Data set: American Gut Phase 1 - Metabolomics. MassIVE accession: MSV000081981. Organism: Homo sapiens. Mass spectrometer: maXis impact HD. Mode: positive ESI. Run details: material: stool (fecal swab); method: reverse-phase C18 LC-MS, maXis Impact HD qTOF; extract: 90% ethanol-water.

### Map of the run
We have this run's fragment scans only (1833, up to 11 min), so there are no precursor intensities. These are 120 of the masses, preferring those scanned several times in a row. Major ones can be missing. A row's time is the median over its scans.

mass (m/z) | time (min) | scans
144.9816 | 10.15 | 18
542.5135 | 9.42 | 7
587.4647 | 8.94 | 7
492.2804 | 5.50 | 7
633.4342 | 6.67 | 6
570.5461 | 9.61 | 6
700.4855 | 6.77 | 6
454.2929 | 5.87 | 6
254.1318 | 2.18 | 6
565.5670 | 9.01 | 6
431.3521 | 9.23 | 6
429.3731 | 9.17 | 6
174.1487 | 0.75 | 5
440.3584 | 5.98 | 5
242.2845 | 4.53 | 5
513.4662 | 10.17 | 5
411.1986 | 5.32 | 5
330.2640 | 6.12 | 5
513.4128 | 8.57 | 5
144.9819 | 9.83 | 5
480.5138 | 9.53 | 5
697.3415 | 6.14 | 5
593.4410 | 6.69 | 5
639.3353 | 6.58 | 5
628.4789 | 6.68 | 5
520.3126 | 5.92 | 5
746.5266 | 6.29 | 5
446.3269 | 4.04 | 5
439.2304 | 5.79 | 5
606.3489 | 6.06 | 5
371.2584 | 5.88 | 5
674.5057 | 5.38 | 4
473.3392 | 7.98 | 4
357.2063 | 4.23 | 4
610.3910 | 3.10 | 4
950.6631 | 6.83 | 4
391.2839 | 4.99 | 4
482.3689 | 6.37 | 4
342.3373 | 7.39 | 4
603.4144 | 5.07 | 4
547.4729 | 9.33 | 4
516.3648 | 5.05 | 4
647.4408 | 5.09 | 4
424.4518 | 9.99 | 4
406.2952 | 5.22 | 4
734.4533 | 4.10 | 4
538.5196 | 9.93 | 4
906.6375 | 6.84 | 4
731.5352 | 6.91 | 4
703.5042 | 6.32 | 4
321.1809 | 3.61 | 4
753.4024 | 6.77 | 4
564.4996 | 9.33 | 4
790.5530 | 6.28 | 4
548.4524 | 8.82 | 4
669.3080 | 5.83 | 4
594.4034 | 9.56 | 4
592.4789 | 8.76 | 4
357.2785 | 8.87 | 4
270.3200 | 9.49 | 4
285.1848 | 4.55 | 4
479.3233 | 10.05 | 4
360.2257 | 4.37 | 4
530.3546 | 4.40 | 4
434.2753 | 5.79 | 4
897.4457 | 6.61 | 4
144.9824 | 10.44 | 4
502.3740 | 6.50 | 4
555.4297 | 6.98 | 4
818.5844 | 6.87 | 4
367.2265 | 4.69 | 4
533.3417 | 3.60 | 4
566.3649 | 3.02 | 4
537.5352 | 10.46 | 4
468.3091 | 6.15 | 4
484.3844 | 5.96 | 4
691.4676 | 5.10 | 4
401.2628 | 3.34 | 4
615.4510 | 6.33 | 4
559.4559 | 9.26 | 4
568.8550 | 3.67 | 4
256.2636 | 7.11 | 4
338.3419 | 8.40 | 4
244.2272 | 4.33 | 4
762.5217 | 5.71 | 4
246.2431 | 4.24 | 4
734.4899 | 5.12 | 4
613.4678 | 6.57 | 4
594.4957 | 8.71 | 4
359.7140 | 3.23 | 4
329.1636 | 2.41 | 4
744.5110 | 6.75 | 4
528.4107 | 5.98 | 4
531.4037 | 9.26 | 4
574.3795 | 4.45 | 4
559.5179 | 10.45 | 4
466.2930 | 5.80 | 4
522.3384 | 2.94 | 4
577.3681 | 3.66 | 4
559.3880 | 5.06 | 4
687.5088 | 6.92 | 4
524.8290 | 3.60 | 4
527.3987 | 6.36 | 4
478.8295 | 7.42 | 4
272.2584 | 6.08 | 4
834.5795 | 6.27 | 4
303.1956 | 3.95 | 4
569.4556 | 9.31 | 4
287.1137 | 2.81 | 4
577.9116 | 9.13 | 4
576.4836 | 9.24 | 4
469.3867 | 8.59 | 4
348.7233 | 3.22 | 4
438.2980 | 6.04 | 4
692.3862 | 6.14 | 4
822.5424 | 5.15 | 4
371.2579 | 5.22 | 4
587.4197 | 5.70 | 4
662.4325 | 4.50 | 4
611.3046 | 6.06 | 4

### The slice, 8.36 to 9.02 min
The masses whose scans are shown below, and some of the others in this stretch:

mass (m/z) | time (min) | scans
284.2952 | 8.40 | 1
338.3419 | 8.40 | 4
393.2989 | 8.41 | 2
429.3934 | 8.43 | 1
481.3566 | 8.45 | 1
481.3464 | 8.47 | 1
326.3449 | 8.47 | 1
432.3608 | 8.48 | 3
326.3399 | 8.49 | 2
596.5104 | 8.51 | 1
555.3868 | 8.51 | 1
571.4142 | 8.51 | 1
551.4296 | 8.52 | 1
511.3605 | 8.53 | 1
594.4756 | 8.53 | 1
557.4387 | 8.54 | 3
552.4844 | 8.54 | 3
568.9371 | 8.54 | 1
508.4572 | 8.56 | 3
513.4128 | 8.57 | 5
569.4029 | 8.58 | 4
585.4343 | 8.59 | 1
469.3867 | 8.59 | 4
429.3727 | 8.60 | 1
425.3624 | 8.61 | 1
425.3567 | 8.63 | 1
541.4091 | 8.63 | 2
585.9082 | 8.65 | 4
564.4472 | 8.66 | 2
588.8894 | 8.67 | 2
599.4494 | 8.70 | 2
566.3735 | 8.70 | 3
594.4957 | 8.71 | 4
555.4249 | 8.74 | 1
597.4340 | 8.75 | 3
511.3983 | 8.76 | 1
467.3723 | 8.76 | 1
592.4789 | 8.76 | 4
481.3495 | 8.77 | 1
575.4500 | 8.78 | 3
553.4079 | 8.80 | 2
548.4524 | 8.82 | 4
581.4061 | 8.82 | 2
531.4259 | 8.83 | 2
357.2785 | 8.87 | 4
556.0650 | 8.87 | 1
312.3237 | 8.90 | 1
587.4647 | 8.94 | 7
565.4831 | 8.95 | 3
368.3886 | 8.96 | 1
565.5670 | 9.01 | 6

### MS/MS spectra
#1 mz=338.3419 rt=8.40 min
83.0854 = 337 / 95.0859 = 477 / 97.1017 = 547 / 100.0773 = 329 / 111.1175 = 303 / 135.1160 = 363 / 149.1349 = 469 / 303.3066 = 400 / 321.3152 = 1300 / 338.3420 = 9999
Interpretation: C22H44NO+; most likely C22H43NO as [M+H]+. No structure assigned. Likely class: Fatty Acyls.
Peak assignments:
  338.3420 precursor
  321.3152 C22H41O+ loss of NH3
  135.1160 C10H15+
  111.1175 C8H15+
  97.1017 C7H13+
  95.0859 C7H11+
  83.0854 C6H11+

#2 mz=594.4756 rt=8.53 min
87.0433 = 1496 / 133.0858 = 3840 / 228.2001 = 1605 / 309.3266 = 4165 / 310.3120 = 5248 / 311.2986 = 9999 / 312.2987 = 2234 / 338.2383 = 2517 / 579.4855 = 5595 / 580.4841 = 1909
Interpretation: Small ions: 87.0433 C4H7O2+.

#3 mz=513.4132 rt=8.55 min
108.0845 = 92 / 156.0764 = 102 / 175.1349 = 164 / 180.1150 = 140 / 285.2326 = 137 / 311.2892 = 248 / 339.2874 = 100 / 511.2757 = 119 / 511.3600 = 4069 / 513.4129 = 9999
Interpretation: Best ion formula, uncertain: C28H58NaO6+. Another ion of the same compound would help confirm this.

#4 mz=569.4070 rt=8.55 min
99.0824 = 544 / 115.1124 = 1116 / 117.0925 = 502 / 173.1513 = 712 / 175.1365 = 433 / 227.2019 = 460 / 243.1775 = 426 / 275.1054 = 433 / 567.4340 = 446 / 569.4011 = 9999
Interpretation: Small ions: 115.1124 C7H15O+.

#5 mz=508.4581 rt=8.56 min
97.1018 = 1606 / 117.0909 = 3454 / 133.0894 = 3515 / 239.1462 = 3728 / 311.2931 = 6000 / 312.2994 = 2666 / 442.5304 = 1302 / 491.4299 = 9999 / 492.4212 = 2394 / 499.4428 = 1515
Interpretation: C28H62NO6+; most likely C28H58O6 as [M+NH4]+. No structure assigned.

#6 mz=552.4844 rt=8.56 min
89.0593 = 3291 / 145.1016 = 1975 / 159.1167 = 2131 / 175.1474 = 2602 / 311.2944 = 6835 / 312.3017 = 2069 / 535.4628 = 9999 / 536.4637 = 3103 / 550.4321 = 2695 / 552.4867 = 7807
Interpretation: Small ions: 159.1167 C12H15+, 145.1016 C11H13+, 89.0593 C4H9O2+. Possible markers: 89.0593 (polyethylene glycol unit).

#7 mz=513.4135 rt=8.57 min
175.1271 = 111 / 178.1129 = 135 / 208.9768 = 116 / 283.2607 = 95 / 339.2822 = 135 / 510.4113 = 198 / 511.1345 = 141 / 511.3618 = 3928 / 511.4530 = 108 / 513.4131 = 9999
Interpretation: Comes out with scan 5, and together they fit one molecule, C28H58O6, as [M+NH4]+ there and [M+Na]+ here. The ion is then C28H58NaO6+.

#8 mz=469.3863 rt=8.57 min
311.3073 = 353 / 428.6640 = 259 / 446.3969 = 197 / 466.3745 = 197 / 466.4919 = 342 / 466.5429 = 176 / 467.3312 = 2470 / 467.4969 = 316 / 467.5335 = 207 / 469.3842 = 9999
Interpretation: Best ion formula, uncertain: C26H54NaO5+. Another ion of the same compound would help confirm this.

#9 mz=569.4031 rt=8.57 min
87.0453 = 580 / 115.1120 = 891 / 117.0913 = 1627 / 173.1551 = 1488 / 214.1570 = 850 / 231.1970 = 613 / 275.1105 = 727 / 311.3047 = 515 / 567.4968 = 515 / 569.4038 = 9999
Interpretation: Best ion formula, uncertain: C30H58NaO8+. This scan alone may not settle the call.

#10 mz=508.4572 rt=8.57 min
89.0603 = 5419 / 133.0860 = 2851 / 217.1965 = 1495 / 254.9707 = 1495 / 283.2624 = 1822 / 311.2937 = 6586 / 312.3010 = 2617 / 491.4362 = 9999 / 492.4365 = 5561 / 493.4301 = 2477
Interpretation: The ion is C28H62NO6+. This scan alone may not settle the call.

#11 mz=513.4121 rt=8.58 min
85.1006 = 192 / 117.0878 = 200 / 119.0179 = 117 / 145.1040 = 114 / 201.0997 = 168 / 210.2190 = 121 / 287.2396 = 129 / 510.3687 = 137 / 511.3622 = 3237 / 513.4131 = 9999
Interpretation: Appears at about the same time as scan 5, and the two masses fit one molecule, C28H58O6, as [M+NH4]+ there and [M+Na]+ here. That would make the ion C28H58NaO6+.

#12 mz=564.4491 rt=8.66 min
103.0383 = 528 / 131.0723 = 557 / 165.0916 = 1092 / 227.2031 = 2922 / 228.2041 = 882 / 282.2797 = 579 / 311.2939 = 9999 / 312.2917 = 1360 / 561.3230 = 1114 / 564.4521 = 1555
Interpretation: Small ions: 165.0916 C10H13O2+, 103.0383 C4H7O3+.

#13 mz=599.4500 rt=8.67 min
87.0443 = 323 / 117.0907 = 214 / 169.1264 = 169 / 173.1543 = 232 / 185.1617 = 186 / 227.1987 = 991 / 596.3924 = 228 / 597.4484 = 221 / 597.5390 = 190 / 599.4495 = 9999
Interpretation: Best ion formula, uncertain: C32H64NaO8+. Another ion of the same compound would help confirm this.

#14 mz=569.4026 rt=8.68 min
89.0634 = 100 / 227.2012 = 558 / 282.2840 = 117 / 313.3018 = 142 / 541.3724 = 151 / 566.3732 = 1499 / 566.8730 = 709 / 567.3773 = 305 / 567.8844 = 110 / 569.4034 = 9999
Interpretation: Best ion formula, uncertain: C30H58NaO8+. This scan alone may not settle the call.

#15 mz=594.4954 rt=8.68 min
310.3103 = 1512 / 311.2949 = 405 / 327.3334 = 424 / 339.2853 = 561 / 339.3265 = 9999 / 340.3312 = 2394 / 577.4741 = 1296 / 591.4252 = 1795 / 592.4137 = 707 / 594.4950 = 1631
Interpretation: C32H68NO8+; most likely C32H64O8 as [M+NH4]+. No structure assigned. Some main peaks are unassigned, so the spectrum may be mixed.

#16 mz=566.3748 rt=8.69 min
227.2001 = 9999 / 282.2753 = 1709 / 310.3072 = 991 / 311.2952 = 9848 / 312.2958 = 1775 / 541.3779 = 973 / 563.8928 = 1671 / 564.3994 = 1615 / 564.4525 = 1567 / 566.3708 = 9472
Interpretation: No confident match or formula.

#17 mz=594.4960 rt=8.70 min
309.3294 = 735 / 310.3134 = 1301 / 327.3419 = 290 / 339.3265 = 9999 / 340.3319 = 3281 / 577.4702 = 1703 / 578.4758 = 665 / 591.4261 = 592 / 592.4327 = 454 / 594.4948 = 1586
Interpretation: C32H68NO8+; most likely C32H64O8 as [M+NH4]+. No structure assigned. Some main peaks are unassigned, so the spectrum may be mixed.

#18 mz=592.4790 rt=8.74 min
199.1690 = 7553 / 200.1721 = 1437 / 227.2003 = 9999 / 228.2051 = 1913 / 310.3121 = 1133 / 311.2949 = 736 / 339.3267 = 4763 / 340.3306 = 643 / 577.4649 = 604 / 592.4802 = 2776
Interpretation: Best ion formula, uncertain: C32H66NO8+. Another ion of the same compound would help confirm this.
Peak assignments:
  592.4802 precursor
  339.3267 C22H43O2+
  311.2949 C20H39O2+
  227.2003 C14H27O2+
  199.1690 C12H23O2+

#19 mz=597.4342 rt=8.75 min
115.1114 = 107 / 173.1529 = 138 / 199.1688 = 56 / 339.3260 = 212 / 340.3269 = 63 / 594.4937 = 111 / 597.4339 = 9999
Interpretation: Best ion formula, uncertain: C32H62NaO8+. Another ion of the same compound would help confirm this.
Peak assignments:
  597.4339 precursor
  339.3260 C22H43O2+
  199.1688 C12H23O2+
  173.1529 C10H21O2+
  115.1114 C7H15O+

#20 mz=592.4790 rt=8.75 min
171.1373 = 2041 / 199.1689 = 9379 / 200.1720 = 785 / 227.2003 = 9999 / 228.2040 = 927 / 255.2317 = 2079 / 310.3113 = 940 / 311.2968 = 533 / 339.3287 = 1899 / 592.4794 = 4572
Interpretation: Best ion formula, uncertain: C32H66NO8+. Another ion of the same compound would help confirm this.
Peak assignments:
  592.4794 precursor
  310.3113 C20H40NO+
  255.2317 C16H31O2+
  227.2003 C14H27O2+
  199.1689 C12H23O2+
  171.1373 C10H19O2+

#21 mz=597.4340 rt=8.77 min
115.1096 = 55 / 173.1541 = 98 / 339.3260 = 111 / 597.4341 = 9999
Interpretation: Best ion formula, uncertain: C32H62NaO8+. Another ion of the same compound would help confirm this.
Peak assignments:
  597.4341 precursor
  339.3260 C22H43O2+
  173.1541 C10H21O2+

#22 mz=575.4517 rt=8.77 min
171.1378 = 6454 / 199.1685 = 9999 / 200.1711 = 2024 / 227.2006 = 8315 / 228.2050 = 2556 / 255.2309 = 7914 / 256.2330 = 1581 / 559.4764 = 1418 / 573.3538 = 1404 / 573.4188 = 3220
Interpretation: Best ion formula, uncertain: C32H63O8+. This scan alone may not settle the call.
Peak assignments:
  255.2309 C16H31O2+
  227.2006 C14H27O2+
  199.1685 C12H23O2+
  171.1378 C10H19O2+

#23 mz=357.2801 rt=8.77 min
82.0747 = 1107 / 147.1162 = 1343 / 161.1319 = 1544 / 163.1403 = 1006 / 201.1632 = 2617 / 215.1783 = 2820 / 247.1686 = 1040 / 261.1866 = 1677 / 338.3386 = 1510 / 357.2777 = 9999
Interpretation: The ion is C24H37O2+. This scan alone may not settle the call.

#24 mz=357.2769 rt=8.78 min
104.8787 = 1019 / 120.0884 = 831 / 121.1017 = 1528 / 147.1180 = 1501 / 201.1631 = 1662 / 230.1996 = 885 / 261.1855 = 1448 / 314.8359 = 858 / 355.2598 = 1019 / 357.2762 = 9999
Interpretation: The ion is C24H37O2+. This scan alone may not settle the call.

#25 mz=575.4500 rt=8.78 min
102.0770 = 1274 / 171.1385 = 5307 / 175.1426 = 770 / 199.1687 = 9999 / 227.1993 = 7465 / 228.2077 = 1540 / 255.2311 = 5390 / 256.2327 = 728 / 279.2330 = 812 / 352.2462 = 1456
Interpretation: Best ion formula, uncertain: C32H63O8+.
Ranked candidates for C32H62O8 [M+H]+:
  CCCCCCCCCCCCCC(=O)OCCOCCOCCOCCOCCOC(=O)CCCCCCC (in silico) (0.16)
  something else (0.84)
Peak assignments:
  279.2330 C18H31O2+
  255.2311 C16H31O2+
  227.1993 C14H27O2+
  199.1687 C12H23O2+
  171.1385 C10H19O2+

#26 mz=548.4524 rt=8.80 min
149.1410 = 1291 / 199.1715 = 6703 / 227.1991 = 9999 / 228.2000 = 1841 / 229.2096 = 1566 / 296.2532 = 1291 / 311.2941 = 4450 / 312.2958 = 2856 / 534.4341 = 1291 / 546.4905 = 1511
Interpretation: Best ion formula, uncertain: C30H62NO7+.

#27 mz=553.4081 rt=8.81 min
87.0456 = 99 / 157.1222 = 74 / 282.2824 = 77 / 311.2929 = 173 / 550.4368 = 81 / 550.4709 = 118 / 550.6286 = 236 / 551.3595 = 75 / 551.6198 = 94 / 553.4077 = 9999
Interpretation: Best ion formula, uncertain: C30H58NaO7+. This scan alone may not settle the call.

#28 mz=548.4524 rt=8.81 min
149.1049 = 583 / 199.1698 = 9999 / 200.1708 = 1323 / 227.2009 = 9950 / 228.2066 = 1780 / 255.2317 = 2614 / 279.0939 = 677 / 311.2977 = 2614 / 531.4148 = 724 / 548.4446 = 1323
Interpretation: [M+NH4]+ of C30H58O7; a weak lead is CCCCCCCCCCCC(=O)OCCOCCOCCOCCOC(=O)CCCCCCCCC or something close to it. Likely class: Fatty Acyls.
Peak assignments:
  548.4446 precursor
  255.2317 C16H31O2+
  227.2009 C14H27O2+
  199.1698 C12H23O2+

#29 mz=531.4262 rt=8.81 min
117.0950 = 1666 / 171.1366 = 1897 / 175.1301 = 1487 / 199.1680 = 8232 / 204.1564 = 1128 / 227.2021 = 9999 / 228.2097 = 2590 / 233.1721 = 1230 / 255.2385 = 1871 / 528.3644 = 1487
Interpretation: Comes out with scan 28, and the two masses fit one molecule, C30H58O7, as [M+NH4]+ there and [M+H]+ here. So this ion is probably C30H59O7+.

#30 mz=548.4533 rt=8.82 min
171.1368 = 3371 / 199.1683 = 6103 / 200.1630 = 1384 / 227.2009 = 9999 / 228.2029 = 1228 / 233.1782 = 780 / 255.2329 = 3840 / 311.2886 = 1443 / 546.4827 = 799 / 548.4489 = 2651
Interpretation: C30H62NO7+; most likely C30H58O7 as [M+NH4]+. No structure assigned.
Ranked candidates for C30H58O7 [M+NH4]+:
  CCCCCCCCCCCC(=O)OCCOCCOCCOCCOC(=O)CCCCCCCCC (0.55)
  something else (0.45)
Peak assignments:
  548.4489 precursor
  255.2329 C16H31O2+
  227.2009 C14H27O2+
  200.1630 C11H22NO2+
  199.1683 C12H23O2+
  171.1368 C10H19O2+

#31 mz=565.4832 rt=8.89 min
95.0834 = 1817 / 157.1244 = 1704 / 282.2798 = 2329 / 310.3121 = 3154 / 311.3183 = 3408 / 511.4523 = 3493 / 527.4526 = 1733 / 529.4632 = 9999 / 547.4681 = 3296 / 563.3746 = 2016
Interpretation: The ion is C35H65O5+.

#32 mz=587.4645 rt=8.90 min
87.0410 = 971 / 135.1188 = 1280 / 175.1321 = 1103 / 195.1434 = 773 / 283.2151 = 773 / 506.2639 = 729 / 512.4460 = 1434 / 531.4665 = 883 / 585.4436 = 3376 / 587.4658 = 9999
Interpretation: The ion is C35H64NaO5+. Another ion of the same compound would help confirm this.

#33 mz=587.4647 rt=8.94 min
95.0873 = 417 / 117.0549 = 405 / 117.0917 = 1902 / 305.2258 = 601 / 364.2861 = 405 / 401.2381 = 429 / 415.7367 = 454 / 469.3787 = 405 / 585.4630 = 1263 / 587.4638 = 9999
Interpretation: The ion is C35H64NaO5+. Another ion of the same compound would help confirm this.

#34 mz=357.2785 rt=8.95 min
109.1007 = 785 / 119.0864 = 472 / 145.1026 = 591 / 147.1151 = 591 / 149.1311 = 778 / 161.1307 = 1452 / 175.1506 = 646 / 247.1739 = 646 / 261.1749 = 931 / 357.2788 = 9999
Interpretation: The ion is C24H37O2+.

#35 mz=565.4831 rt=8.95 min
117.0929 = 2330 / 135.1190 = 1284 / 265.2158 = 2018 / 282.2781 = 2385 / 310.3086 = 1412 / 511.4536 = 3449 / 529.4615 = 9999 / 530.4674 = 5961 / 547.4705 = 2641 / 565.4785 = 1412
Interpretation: The ion is C35H65O5+.
Peak assignments:
  565.4785 precursor
  547.4705 C35H63O4+ loss of H2O
  530.4674 C35H62O3+•
  529.4615 C35H61O3+ loss of 2 H2O
  265.2158 C17H29O2+

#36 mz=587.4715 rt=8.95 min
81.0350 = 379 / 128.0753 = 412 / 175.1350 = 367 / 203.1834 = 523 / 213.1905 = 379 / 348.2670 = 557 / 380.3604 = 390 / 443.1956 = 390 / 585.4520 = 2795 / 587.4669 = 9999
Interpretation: Not annotated.

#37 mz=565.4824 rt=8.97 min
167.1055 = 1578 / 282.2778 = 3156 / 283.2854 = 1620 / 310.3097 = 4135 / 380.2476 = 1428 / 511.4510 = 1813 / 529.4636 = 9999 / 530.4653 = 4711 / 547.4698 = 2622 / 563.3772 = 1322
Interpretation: Best ion formula, uncertain: C35H65O5+.
Ranked candidates for C35H64O5 [M+H]+:
  CCCCCCCCCCCCC(O)C1CCC(C(O)CCCCCCCCCCCCC2=CC(C)OC2=O)O1 (0.14)
  Annotemoyin-1, CCCCCCCCCCC(O)C1CCC(C(O)CCCCCCCCCCCCCCC2=CC(C)OC2=O)O1 (0.05)
  something else (0.81)
Peak assignments:
  547.4698 C35H63O4+ loss of H2O
  529.4636 C35H61O3+ loss of 2 H2O
  511.4510 C35H59O2+ loss of 3 H2O
  167.1055 C10H15O2+

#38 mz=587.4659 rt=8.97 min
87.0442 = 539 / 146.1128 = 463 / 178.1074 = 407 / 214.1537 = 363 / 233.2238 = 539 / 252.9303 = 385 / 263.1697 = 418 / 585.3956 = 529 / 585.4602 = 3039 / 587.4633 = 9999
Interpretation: Best ion formula, uncertain: C35H64NaO5+. Another ion of the same compound would help confirm this.

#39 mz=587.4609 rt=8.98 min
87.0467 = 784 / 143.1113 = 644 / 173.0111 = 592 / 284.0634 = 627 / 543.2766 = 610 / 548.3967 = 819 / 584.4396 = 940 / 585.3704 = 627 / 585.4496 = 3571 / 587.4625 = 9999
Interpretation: Best ion formula, uncertain: C35H64NaO5+. Another ion of the same compound would help confirm this.

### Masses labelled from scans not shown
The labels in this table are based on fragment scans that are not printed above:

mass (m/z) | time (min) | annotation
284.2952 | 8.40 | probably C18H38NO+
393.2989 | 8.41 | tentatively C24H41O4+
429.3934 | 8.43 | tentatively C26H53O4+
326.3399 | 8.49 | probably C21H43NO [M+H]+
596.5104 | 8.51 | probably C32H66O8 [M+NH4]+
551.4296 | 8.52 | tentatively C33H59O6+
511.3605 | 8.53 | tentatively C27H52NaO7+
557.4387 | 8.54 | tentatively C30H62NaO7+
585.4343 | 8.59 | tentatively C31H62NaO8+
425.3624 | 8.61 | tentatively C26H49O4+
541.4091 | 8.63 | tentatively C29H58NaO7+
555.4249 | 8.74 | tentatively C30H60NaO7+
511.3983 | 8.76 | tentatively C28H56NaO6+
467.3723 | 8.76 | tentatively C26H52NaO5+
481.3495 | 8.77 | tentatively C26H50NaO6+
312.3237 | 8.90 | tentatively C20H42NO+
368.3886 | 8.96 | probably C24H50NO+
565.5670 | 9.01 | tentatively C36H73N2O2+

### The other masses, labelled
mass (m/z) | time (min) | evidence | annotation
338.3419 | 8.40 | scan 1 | probably C22H43NO [M+H]+
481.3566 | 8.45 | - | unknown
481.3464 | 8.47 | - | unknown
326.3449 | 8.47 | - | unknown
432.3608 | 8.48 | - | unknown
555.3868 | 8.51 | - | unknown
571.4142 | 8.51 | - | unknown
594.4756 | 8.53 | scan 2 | unknown
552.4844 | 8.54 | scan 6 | unknown
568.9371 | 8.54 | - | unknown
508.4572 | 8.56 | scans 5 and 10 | probably C28H58O6 [M+NH4]+
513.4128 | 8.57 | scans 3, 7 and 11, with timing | probably [M+Na]+ of the molecule that gives 508.4572 (C28H58O6)
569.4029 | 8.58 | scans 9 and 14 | tentatively C30H58NaO8+
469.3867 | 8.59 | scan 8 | tentatively C26H54NaO5+
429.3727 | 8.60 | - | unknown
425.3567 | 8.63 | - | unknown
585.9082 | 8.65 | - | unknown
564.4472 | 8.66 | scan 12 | unknown
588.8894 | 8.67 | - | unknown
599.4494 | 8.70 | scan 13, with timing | probably [M+Na]+ of the molecule that gives 594.4957 (C32H64O8)
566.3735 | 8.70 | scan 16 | unknown
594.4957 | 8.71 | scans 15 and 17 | probably C32H64O8 [M+NH4]+ (the spectrum may be mixed)
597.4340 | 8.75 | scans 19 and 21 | tentatively C32H62NaO8+
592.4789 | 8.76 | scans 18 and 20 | tentatively C32H66NO8+
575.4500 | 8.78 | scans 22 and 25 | tentatively C32H63O8+
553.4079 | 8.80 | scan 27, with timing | probably [M+Na]+ of the molecule that gives 548.4524 (tentatively CCCCCCCCCCCC(=O)OCCOCCOCCOCCOC(=O)CCCCCCCCC or an isomer), usually a lab contaminant
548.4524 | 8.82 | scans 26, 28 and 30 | tentatively CCCCCCCCCCCC(=O)OCCOCCOCCOCCOC(=O)CCCCCCCCC or an isomer, C30H58O7 [M+NH4]+, usually a lab contaminant
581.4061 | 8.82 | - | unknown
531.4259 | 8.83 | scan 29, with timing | probably [M+H]+ of the molecule that gives 548.4524 (tentatively CCCCCCCCCCCC(=O)OCCOCCOCCOCCOC(=O)CCCCCCCCC or an isomer), usually a lab contaminant
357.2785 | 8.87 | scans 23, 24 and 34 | probably C24H37O2+
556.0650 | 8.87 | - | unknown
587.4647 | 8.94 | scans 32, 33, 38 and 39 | probably C35H64NaO5+
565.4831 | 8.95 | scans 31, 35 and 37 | probably C35H65O5+

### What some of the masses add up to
- At 8.56 min, 2 masses probably come from one molecule, C28H58O6: 508.4572 [M+NH4]+ and 513.4128 [M+Na]+.
- At 8.71 min, 2 masses probably come from one molecule, C32H64O8: 594.4957 [M+NH4]+ and 599.4494 [M+Na]+.
- At 8.82 min, 3 masses probably come from one molecule, tentatively CCCCCCCCCCCC(=O)OCCOCCOCCOCCOC(=O)CCCCCCCCC or an isomer (C30H58O7), usually a lab contaminant: 548.4524 [M+NH4]+, 531.4259 [M+H]+ and 553.4079 [M+Na]+.